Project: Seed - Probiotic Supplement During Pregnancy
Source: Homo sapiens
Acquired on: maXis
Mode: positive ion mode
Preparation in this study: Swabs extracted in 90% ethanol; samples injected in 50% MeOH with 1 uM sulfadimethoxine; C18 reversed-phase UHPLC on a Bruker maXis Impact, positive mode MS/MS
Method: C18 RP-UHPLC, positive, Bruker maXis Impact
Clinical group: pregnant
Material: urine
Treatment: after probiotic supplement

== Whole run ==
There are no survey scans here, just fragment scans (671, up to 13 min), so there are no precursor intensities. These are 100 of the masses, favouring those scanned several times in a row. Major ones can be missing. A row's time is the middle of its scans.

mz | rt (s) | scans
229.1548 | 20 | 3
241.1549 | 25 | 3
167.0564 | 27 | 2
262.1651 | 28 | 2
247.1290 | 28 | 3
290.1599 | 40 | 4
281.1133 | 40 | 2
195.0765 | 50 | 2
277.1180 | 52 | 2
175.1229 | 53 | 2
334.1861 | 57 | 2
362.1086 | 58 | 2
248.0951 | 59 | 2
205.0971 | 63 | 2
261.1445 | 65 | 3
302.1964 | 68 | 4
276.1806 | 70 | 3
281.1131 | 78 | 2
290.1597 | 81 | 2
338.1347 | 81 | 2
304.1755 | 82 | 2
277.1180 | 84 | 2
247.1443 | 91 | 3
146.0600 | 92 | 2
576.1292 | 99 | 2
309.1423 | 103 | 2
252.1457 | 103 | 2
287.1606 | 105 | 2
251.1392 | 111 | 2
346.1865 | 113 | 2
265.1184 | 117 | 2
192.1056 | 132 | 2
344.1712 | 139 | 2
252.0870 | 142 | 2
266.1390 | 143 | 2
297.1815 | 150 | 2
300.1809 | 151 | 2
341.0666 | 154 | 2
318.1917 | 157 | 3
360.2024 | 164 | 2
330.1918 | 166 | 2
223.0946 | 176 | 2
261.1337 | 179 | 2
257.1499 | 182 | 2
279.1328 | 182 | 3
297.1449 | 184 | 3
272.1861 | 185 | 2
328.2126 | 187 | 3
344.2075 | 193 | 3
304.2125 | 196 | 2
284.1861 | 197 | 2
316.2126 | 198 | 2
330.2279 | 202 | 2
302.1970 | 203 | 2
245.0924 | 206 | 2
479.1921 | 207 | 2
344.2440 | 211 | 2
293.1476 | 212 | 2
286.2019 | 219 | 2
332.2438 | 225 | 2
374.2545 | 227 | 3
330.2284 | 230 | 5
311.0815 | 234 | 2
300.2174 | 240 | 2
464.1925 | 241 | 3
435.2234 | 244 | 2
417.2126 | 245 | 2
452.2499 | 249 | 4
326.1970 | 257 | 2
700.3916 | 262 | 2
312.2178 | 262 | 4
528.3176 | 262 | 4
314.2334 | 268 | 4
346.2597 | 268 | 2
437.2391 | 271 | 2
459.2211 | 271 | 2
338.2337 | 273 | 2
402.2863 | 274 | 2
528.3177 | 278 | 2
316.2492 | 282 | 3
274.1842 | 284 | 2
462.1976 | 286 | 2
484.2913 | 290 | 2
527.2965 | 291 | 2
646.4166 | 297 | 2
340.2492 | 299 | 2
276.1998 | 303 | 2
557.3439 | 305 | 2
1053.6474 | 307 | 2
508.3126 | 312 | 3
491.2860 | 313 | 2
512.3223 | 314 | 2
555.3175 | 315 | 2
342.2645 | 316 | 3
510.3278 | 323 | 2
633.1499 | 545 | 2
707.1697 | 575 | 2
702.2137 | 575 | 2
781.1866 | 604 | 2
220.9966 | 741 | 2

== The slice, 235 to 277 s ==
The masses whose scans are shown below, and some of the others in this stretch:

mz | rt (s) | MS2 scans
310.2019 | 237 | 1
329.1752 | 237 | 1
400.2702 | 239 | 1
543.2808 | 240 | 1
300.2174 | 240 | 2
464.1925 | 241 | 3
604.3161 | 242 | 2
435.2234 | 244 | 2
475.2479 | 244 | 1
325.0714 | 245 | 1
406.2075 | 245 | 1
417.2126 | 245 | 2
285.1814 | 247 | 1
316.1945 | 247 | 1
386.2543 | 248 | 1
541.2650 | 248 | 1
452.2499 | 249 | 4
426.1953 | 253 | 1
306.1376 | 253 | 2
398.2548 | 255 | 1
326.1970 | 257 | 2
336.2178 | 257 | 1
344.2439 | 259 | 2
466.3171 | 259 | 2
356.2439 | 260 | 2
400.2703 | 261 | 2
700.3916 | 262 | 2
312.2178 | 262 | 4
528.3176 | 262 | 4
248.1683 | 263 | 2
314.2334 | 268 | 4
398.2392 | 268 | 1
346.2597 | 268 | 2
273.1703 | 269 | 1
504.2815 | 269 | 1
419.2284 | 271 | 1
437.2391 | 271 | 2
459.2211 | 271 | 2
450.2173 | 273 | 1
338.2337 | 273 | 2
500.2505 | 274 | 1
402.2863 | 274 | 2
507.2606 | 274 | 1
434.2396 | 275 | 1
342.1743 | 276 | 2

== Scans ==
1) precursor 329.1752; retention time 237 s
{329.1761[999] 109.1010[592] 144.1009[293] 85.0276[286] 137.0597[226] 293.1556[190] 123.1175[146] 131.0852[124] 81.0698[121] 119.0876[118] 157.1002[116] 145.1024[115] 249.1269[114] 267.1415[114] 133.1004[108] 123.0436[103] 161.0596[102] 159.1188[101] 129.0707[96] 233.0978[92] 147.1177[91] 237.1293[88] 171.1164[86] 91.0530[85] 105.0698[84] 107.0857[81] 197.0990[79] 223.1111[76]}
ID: Low-mass fragments fit 171.1164 C13H15+, 131.0852 C10H11+, 123.1175 C9H15+, 109.1010 C8H13+, 107.0857 C8H11+, 105.0698 C8H9+, 81.0698 C6H9+. No formula scored well. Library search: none.

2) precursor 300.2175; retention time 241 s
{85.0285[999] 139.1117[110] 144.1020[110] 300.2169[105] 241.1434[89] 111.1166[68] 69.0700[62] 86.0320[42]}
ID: Level 3: CAR 9:1 | C16H29NO4 | [M+H]+.
Assigned peaks:
- 69.0700: C5H9+
- 85.0285: C4H5O2+
- 111.1166: C8H15+
- 139.1117: C9H15O+
- 144.1020: C7H14NO2+
- 241.1434: C13H21O4+ (C3H9N lost)
- 300.2169: C16H30NO4+ (precursor)

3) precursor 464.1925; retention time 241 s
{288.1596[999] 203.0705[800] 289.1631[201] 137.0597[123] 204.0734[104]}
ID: Ion C23H30NO9+, likely [M+H]+ of C23H29NO9; structure open. Estimated probability 0.97. Class: Organooxygen compounds.
Assigned peaks:
- 137.0597: C8H9O2+
- 203.0705: C12H11O3+
- 288.1596: C17H22NO3+
Chance of each structure for C23H29NO9 [M+H]+:
- COc1cc(C=CC=CC(=O)N2CCCCC2)ccc1OC1OC(C(=O)O)C(O)C(O)C1O (in silico) (0.21)
- COc1ccc(C=CC=CC(=O)N2CCCCC2)cc1OC1OC(C(=O)O)C(O)C(O)C1O (in silico) (0.03)
- not listed (0.76)

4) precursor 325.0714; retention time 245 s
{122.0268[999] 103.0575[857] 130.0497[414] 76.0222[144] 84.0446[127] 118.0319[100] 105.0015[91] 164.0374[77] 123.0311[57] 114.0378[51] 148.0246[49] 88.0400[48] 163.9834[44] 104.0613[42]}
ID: Tentatively CSCCCCNC(=S)SCC(NC(C)=O)C(=O)O (C11H20N2O3S3, [M+H]+). Estimated probability 0.64.
Assigned peaks:
- 76.0222: C2H6NS+
- 84.0446: C4H6NO+
- 88.0400: C3H6NO2+
- 103.0575: C5H11S+
- 105.0015: C3H5O2S+
- 114.0378: C5H8NS+
- 118.0319: C4H8NOS+
- 122.0268: C3H8NO2S+
- 130.0497: C5H8NO3+
- 148.0246: C5H10NS2+
- 163.9834: C4H6NO2S2+
- 164.0374: C5H10NO3S+
Chance of each structure for C11H20N2O3S3 [M+H]+:
- CSCCCCNC(=S)SCC(NC(C)=O)C(=O)O (0.64)
- not listed (0.36)

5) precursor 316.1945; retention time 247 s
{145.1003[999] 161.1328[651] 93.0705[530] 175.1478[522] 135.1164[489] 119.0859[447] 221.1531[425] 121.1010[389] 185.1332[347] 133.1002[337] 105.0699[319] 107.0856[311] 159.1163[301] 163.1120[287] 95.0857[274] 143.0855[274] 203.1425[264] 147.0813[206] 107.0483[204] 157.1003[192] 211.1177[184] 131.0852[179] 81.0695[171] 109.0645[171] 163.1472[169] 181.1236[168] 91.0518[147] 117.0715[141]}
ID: Tentative composition C16H30NO3S+. Estimated probability 0.81.
Assigned peaks:
- 81.0695: C6H9+
- 93.0705: C7H9+
- 95.0857: C7H11+
- 105.0699: C8H9+
- 107.0483: C7H7O+
- 107.0856: C8H11+
- 109.0645: C7H9O+
- 119.0859: C9H11+
- 121.1010: C9H13+
- 131.0852: C10H11+
- 133.1002: C10H13+
- 135.1164: C10H15+
- 143.0855: C11H11+
- 145.1003: C11H13+
- 147.0813: C10H11O+
- 157.1003: C12H13+
- 159.1163: C12H15+
- 161.1328: C12H17+
- 163.1120: C11H15O+
- 163.1472: C12H19+
- 175.1478: C13H19+
- 185.1332: C14H17+
- 203.1425: C14H19O+
- 221.1531: C14H21O2+

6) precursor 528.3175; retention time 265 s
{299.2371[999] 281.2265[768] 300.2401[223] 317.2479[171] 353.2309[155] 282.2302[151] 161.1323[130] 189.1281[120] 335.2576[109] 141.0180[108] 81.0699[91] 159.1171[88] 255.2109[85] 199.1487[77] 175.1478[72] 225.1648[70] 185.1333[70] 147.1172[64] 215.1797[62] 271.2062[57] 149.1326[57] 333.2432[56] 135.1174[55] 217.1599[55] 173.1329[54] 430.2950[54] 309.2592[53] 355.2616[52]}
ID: Ion C27H46NO9+, likely [M+NH4]+ of C27H42O9; structure open. Estimated probability 0.95.
Assigned peaks:
- 81.0699: C6H9+
- 135.1174: C10H15+
- 141.0180: C6H5O4+
- 147.1172: C11H15+
- 149.1326: C11H17+
- 159.1171: C12H15+
- 161.1323: C12H17+
- 173.1329: C13H17+
- 175.1478: C13H19+
- 185.1333: C14H17+
- 189.1281: C13H17O+
- 199.1487: C15H19+
- 215.1797: C16H23+
- 255.2109: C19H27+
- 271.2062: C19H27O+
- 281.2265: C21H29+
- 299.2371: C21H31O+
- 317.2479: C21H33O2+
- 333.2432: C21H33O3+
- 335.2576: C21H35O3+
- 353.2309: C20H33O5+
- 430.2950: C26H40NO4+

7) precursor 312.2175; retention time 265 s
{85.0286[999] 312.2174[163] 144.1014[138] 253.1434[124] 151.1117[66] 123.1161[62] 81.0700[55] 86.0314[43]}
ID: Lipid: CAR 10:2 (C17H29NO4, [M+H]+).
Assigned peaks:
- 81.0700: C6H9+
- 85.0286: C4H5O2+
- 123.1161: C9H15+
- 144.1014: C7H14NO2+
- 151.1117: C10H15O+
- 253.1434: C14H21O4+ (C3H9N lost)
- 312.2174: C17H30NO4+ (precursor)

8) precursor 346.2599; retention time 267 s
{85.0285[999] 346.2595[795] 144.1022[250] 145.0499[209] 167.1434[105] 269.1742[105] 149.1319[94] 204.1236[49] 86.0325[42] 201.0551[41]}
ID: acylcarnitine; CAR 11:0;O; C18H35NO5; [M+H]+.
Assigned peaks:
- 85.0285: C4H5O2+
- 144.1022: C7H14NO2+
- 145.0499: C6H9O4+
- 149.1319: C11H17+
- 167.1434: C11H19O+
- 204.1236: C9H18NO4+
- 269.1742: C15H25O4+
- 346.2595: C18H36NO5+ (precursor)

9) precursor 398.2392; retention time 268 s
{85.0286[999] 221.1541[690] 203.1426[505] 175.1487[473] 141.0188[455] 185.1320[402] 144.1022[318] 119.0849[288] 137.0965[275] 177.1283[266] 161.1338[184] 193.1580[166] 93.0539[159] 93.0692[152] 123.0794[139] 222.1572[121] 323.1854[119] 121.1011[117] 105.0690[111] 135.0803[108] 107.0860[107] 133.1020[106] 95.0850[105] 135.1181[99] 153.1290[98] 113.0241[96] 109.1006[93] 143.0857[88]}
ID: Ion formula C17H36NO9+; adduct and structure open. This scan alone may not settle the call. Estimated probability 0.95.
Assigned peaks:
- 85.0286: C4H5O2+
- 93.0539: C3H9O3+
- 93.0692: C7H9+
- 95.0850: C7H11+
- 105.0690: C8H9+
- 107.0860: C8H11+
- 109.1006: C8H13+
- 113.0241: C5H5O3+
- 119.0849: C9H11+
- 121.1011: C9H13+
- 133.1020: C10H13+
- 135.0803: C9H11O+
- 137.0965: C9H13O+
- 141.0188: C6H5O4+
- 143.0857: C11H11+
- 175.1487: C13H19+
- 177.1283: C12H17O+
- 185.1320: C14H17+
- 193.1580: C13H21O+
- 203.1426: C14H19O+
- 221.1541: C14H21O2+

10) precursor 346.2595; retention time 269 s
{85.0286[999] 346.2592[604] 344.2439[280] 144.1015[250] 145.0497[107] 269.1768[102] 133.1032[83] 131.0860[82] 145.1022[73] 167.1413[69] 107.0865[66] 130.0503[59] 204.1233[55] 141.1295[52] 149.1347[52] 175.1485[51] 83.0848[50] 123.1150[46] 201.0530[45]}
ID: CAR 11:0;O, C18H35NO5, [M+H]+; acylcarnitine by its class-specific fragments.
Assigned peaks:
- 83.0848: C6H11+
- 85.0286: C4H5O2+
- 107.0865: C8H11+
- 130.0503: C5H8NO3+
- 131.0860: C10H11+
- 144.1015: C7H14NO2+
- 145.0497: C6H9O4+
- 175.1485: C13H19+
- 204.1233: C9H18NO4+
- 346.2592: C18H36NO5+ (precursor)

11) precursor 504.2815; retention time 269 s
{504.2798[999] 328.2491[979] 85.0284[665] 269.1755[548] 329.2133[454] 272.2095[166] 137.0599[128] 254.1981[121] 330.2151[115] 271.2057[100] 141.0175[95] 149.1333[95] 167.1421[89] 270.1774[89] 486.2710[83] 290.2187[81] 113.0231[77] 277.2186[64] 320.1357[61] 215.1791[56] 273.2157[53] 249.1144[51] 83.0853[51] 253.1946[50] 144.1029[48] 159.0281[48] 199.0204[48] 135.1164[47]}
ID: Tentative composition C24H42NO10+. Estimated probability 0.68.
Assigned peaks:
- 83.0853: C6H11+
- 85.0284: C4H5O2+
- 113.0231: C5H5O3+
- 135.1164: C10H15+
- 137.0599: C8H9O2+
- 141.0175: C6H5O4+
- 144.1029: C7H14NO2+
- 149.1333: C11H17+
- 159.0281: C6H7O5+
- 215.1791: C16H23+
- 253.1946: C19H25+
- 269.1755: C15H25O4+
- 271.2057: C19H27O+
- 328.2491: C18H34NO4+
- 486.2710: C24H40NO9+ (H2O lost)
- 504.2798: C24H42NO10+ (precursor)

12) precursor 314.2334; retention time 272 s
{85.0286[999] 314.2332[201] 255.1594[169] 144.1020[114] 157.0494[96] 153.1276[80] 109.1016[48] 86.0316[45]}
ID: [M+H]+ of CAR 10:1, C17H31NO4 (rule-based lipid annotation).
Assigned peaks:
- 85.0286: C4H5O2+
- 109.1016: C8H13+
- 144.1020: C7H14NO2+
- 153.1276: C10H17O+
- 157.0494: C7H9O4+
- 255.1594: C14H23O4+ (C3H9N lost)
- 314.2332: C17H32NO4+ (precursor)

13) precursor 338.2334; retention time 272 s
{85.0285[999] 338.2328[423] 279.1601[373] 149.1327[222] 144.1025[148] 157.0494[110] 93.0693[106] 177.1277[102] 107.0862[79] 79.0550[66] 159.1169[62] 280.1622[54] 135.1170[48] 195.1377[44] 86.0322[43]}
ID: Level 3: CAR 12:3 | C19H31NO4 | [M+H]+.
Assigned peaks:
- 79.0550: C6H7+
- 85.0285: C4H5O2+
- 93.0693: C7H9+
- 107.0862: C8H11+
- 135.1170: C10H15+
- 144.1025: C7H14NO2+
- 149.1327: C11H17+
- 157.0494: C7H9O4+
- 159.1169: C12H15+
- 177.1277: C12H17O+
- 195.1377: C12H19O2+
- 279.1601: C16H23O4+ (C3H9N lost)
- 338.2328: C19H32NO4+ (precursor)

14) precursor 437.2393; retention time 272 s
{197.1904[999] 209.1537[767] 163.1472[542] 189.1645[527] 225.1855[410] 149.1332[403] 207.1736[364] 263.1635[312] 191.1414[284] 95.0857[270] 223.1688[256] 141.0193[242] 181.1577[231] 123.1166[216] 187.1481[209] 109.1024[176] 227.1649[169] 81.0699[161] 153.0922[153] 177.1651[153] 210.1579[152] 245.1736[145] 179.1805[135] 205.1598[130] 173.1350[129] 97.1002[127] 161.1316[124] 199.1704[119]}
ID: Ion C20H37O10+, likely [M+H]+ of C20H36O10; structure open. Estimated probability 0.96.
Assigned peaks:
- 81.0699: C6H9+
- 95.0857: C7H11+
- 97.1002: C7H13+
- 123.1166: C9H15+
- 141.0193: C6H5O4+
- 149.1332: C11H17+
- 161.1316: C12H17+
- 163.1472: C12H19+
- 181.1577: C12H21O+
- 187.1481: C14H19+
- 189.1645: C14H21+
- 197.1904: C13H25O+
- 207.1736: C14H23O+
- 209.1537: C13H21O2+
- 223.1688: C14H23O2+
- 225.1855: C14H25O2+
- 227.1649: C13H23O3+

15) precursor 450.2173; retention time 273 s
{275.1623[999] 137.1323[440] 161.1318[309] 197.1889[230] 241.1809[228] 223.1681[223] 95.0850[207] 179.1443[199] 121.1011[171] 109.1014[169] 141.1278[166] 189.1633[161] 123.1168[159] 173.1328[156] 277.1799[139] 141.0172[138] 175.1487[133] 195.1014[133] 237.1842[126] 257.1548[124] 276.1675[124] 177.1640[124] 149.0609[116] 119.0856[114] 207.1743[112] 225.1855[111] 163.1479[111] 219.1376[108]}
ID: Low-mass fragments fit 173.1328 C13H17+, 163.1479 C12H19+, 141.1278 C9H17O+, 137.1323 C10H17+, 123.1168 C9H15+, 121.1011 C9H13+, 119.0856 C9H11+, 109.1014 C8H13+, 95.0850 C7H11+. No formula scored well. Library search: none.

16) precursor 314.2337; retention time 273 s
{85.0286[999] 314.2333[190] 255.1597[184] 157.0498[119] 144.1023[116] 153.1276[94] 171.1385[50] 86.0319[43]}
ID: CAR 10:1, C17H31NO4, [M+H]+; acylcarnitine by its class-specific fragments.
Assigned peaks:
- 85.0286: C4H5O2+
- 144.1023: C7H14NO2+
- 153.1276: C10H17O+
- 157.0498: C7H9O4+
- 171.1385: C10H19O2+
- 255.1597: C14H23O4+ (C3H9N lost)
- 314.2333: C17H32NO4+ (precursor)

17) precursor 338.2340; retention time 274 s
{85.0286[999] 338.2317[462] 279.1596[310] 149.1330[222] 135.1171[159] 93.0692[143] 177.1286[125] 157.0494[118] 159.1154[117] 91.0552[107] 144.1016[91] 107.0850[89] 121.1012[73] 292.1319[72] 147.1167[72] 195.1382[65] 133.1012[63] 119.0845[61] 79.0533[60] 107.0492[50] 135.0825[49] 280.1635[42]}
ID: CAR 12:3, C19H31NO4, [M+H]+; acylcarnitine by its class-specific fragments.
Assigned peaks:
- 79.0533: C6H7+
- 85.0286: C4H5O2+
- 91.0552: C7H7+
- 93.0692: C7H9+
- 107.0492: C7H7O+
- 107.0850: C8H11+
- 121.1012: C9H13+
- 133.1012: C10H13+
- 135.1171: C10H15+
- 144.1016: C7H14NO2+
- 147.1167: C11H15+
- 149.1330: C11H17+
- 157.0494: C7H9O4+
- 195.1382: C12H19O2+
- 279.1596: C16H23O4+ (C3H9N lost)
- 338.2317: C19H32NO4+ (precursor)

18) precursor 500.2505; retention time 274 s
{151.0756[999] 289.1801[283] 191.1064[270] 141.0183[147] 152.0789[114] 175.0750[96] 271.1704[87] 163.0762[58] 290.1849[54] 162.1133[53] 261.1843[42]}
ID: Ion C24H38NO10+, likely [M+NH4]+ of C24H34O10; structure open. Estimated probability 0.98.
Assigned peaks:
- 141.0183: C6H5O4+
- 151.0756: C9H11O2+
- 162.1133: C7H16NO3+
- 163.0762: C10H11O2+
- 175.0750: C11H11O2+
- 191.1064: C12H15O2+
- 261.1843: C17H25O2+
- 271.1704: C18H23O2+
- 289.1801: C18H25O3+

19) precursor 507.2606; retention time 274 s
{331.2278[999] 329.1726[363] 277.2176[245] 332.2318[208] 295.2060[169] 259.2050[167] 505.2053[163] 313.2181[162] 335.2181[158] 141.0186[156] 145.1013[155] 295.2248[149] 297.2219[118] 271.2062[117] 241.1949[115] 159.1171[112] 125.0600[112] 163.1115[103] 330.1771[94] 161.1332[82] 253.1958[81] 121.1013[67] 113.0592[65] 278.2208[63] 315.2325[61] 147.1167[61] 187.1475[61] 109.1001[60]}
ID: Tentative composition C27H39O9+. Estimated probability 0.59.
Assigned peaks:
- 113.0592: C6H9O2+
- 121.1013: C9H13+
- 125.0600: C7H9O2+
- 141.0186: C6H5O4+
- 145.1013: C11H13+
- 147.1167: C11H15+
- 159.1171: C12H15+
- 161.1332: C12H17+
- 163.1115: C11H15O+
- 187.1475: C14H19+
- 241.1949: C18H25+
- 253.1958: C19H25+
- 259.2050: C18H27O+
- 271.2062: C19H27O+
- 295.2060: C21H27O+
- 297.2219: C21H29O+
- 315.2325: C21H31O2+
- 331.2278: C21H31O3+

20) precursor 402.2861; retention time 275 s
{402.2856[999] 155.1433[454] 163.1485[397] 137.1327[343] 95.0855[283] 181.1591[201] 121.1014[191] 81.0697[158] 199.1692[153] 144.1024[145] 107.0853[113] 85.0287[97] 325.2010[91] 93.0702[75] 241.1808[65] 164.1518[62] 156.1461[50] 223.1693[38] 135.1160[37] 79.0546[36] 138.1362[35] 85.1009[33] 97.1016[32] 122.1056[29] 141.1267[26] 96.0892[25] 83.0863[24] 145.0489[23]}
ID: Ion C21H40NO6+, likely [M+H]+ of C21H39NO6; structure open. Estimated probability 0.90.
Assigned peaks:
- 79.0546: C6H7+
- 81.0697: C6H9+
- 83.0863: C6H11+
- 85.0287: C4H5O2+
- 85.1009: C6H13+
- 93.0702: C7H9+
- 95.0855: C7H11+
- 97.1016: C7H13+
- 107.0853: C8H11+
- 121.1014: C9H13+
- 135.1160: C10H15+
- 137.1327: C10H17+
- 141.1267: C9H17O+
- 144.1024: C7H14NO2+
- 145.0489: C6H9O4+
- 155.1433: C10H19O+
- 163.1485: C12H19+
- 181.1591: C12H21O+
- 199.1692: C12H23O2+
- 223.1693: C14H23O2+
- 241.1808: C14H25O3+
- 325.2010: C18H29O5+
- 402.2856: C21H40NO6+ (precursor)

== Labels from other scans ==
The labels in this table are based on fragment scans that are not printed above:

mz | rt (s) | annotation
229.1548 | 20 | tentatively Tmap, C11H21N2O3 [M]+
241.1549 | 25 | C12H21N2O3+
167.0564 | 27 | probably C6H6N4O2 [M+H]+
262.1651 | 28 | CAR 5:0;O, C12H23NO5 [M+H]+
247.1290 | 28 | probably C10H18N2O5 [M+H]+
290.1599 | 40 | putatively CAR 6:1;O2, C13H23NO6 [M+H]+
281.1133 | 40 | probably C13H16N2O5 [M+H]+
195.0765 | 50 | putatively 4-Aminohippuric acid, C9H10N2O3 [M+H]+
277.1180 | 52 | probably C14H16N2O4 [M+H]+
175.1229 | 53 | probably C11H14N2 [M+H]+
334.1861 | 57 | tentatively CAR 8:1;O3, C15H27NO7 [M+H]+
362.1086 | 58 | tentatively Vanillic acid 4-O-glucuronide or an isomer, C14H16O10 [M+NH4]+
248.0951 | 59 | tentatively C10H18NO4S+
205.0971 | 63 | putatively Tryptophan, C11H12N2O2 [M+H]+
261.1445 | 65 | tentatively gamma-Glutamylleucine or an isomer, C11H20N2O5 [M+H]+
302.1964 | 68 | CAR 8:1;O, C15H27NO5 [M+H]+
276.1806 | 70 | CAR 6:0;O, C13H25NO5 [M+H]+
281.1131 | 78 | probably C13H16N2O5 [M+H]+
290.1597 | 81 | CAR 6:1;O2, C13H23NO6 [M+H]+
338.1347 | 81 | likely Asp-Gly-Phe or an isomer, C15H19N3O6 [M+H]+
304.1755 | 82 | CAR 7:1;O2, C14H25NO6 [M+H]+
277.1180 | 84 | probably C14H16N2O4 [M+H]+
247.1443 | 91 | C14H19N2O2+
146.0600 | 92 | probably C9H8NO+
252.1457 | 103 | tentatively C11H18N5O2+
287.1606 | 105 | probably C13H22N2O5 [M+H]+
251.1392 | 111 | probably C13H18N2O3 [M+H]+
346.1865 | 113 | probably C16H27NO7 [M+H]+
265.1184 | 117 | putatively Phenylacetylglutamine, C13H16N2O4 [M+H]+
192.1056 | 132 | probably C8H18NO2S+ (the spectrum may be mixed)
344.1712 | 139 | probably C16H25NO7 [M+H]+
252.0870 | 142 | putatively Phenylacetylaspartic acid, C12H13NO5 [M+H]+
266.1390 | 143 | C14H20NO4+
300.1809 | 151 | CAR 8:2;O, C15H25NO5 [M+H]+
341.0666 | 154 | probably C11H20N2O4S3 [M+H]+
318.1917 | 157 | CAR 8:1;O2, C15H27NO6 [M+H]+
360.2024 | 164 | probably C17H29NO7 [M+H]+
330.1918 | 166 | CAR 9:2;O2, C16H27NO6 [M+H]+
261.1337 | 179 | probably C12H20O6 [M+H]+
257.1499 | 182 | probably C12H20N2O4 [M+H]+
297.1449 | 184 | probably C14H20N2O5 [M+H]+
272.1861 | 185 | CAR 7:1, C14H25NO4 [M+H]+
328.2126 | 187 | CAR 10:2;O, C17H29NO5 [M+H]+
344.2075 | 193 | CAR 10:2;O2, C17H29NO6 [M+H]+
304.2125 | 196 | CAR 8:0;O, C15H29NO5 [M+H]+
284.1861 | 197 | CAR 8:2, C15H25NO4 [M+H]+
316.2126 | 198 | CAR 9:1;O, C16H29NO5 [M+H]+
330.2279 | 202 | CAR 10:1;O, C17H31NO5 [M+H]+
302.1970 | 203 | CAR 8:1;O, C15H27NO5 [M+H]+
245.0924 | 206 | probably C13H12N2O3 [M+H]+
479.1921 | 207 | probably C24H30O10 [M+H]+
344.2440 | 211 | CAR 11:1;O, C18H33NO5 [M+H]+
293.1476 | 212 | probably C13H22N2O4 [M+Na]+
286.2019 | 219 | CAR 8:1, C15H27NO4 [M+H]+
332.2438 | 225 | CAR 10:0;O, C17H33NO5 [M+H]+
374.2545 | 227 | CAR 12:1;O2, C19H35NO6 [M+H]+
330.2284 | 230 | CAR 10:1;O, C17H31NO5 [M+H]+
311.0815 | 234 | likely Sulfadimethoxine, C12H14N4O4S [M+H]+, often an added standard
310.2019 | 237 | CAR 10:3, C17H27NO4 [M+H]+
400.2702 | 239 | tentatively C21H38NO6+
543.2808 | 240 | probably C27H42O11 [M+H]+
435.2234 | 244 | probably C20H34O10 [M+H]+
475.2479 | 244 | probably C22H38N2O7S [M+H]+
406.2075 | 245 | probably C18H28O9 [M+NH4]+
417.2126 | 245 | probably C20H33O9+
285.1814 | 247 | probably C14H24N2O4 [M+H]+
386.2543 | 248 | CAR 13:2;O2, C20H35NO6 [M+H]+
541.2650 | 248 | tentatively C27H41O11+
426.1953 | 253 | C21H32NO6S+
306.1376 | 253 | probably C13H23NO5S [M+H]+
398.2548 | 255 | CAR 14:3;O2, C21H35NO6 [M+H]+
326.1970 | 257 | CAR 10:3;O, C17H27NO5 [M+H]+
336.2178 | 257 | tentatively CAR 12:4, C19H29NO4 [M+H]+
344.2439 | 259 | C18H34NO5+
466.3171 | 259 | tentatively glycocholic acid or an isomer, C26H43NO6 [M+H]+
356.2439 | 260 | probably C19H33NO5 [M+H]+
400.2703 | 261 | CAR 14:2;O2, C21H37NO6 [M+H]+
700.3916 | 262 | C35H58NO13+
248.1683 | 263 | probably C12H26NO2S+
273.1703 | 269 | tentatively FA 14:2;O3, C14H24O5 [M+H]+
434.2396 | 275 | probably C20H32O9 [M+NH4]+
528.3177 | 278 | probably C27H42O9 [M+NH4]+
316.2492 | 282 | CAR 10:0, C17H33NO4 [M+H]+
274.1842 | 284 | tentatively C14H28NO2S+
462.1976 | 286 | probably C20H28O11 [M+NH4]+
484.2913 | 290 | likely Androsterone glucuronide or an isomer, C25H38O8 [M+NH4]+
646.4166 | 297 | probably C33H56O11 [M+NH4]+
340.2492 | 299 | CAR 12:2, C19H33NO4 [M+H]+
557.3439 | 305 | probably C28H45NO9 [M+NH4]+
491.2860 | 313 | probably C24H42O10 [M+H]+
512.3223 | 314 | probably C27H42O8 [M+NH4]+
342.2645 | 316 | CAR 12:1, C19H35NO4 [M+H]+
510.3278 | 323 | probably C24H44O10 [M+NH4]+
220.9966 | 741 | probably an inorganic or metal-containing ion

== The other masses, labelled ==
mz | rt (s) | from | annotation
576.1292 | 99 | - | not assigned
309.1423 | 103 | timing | probably [M+Na]+ of the molecule that gives 287.1606 (C13H22N2O5)
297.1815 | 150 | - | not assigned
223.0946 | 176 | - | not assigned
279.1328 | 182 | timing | probably [M+Na]+ of the molecule that gives 257.1499 (C12H20N2O4)
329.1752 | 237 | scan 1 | not assigned
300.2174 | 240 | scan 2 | CAR 9:1, C16H29NO4 [M+H]+
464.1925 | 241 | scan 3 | probably C23H29NO9 [M+H]+
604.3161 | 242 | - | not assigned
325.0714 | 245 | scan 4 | tentatively CSCCCCNC(=S)SCC(NC(C)=O)C(=O)O, C11H20N2O3S3 [M+H]+
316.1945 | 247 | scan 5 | tentatively C16H30NO3S+
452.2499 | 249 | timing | probably [M+NH4]+ of the molecule that gives 435.2234 (C20H34O10)
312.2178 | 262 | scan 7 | CAR 10:2, C17H29NO4 [M+H]+
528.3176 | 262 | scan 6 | probably C27H42O9 [M+NH4]+
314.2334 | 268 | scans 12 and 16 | CAR 10:1, C17H31NO4 [M+H]+
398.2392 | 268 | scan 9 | probably C17H36NO9+
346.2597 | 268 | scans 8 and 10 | CAR 11:0;O, C18H35NO5 [M+H]+
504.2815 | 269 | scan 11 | tentatively C24H42NO10+
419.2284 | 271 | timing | probably [M+H-H2O]+ of the molecule that gives 437.2391 (C20H36O10)
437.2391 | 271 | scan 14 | probably C20H36O10 [M+H]+
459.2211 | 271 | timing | probably [M+Na]+ of the molecule that gives 437.2391 (C20H36O10)
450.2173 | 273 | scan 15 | not assigned
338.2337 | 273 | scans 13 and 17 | CAR 12:3, C19H31NO4 [M+H]+
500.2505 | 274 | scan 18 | probably C24H34O10 [M+NH4]+
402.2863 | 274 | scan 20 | probably C21H39NO6 [M+H]+
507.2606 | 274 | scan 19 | tentatively C27H39O9+
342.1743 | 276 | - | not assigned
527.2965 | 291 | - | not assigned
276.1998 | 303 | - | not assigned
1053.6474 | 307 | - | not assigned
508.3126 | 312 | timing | probably [M+NH4]+ of the molecule that gives 491.2860 (C24H42O10)
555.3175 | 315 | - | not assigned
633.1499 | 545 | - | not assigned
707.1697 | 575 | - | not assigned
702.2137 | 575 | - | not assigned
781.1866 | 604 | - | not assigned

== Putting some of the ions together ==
- At 105 s, 2 masses probably come from one molecule, C13H22N2O5: 287.1606 [M+H]+ and 309.1423 [M+Na]+.
- At 182 s, 2 masses probably come from one molecule, C12H20N2O4: 257.1499 [M+H]+ and 279.1328 [M+Na]+.
- At 244 s, 2 masses probably come from one molecule, C20H34O10: 435.2234 [M+H]+ and 452.2499 [M+NH4]+.
- At 271 s, 3 masses probably come from one molecule, C20H36O10: 437.2391 [M+H]+, 459.2211 [M+Na]+ and 419.2284 [M+H-H2O]+.
- At 313 s, 2 masses probably come from one molecule, C24H42O10: 491.2860 [M+H]+ and 508.3126 [M+NH4]+.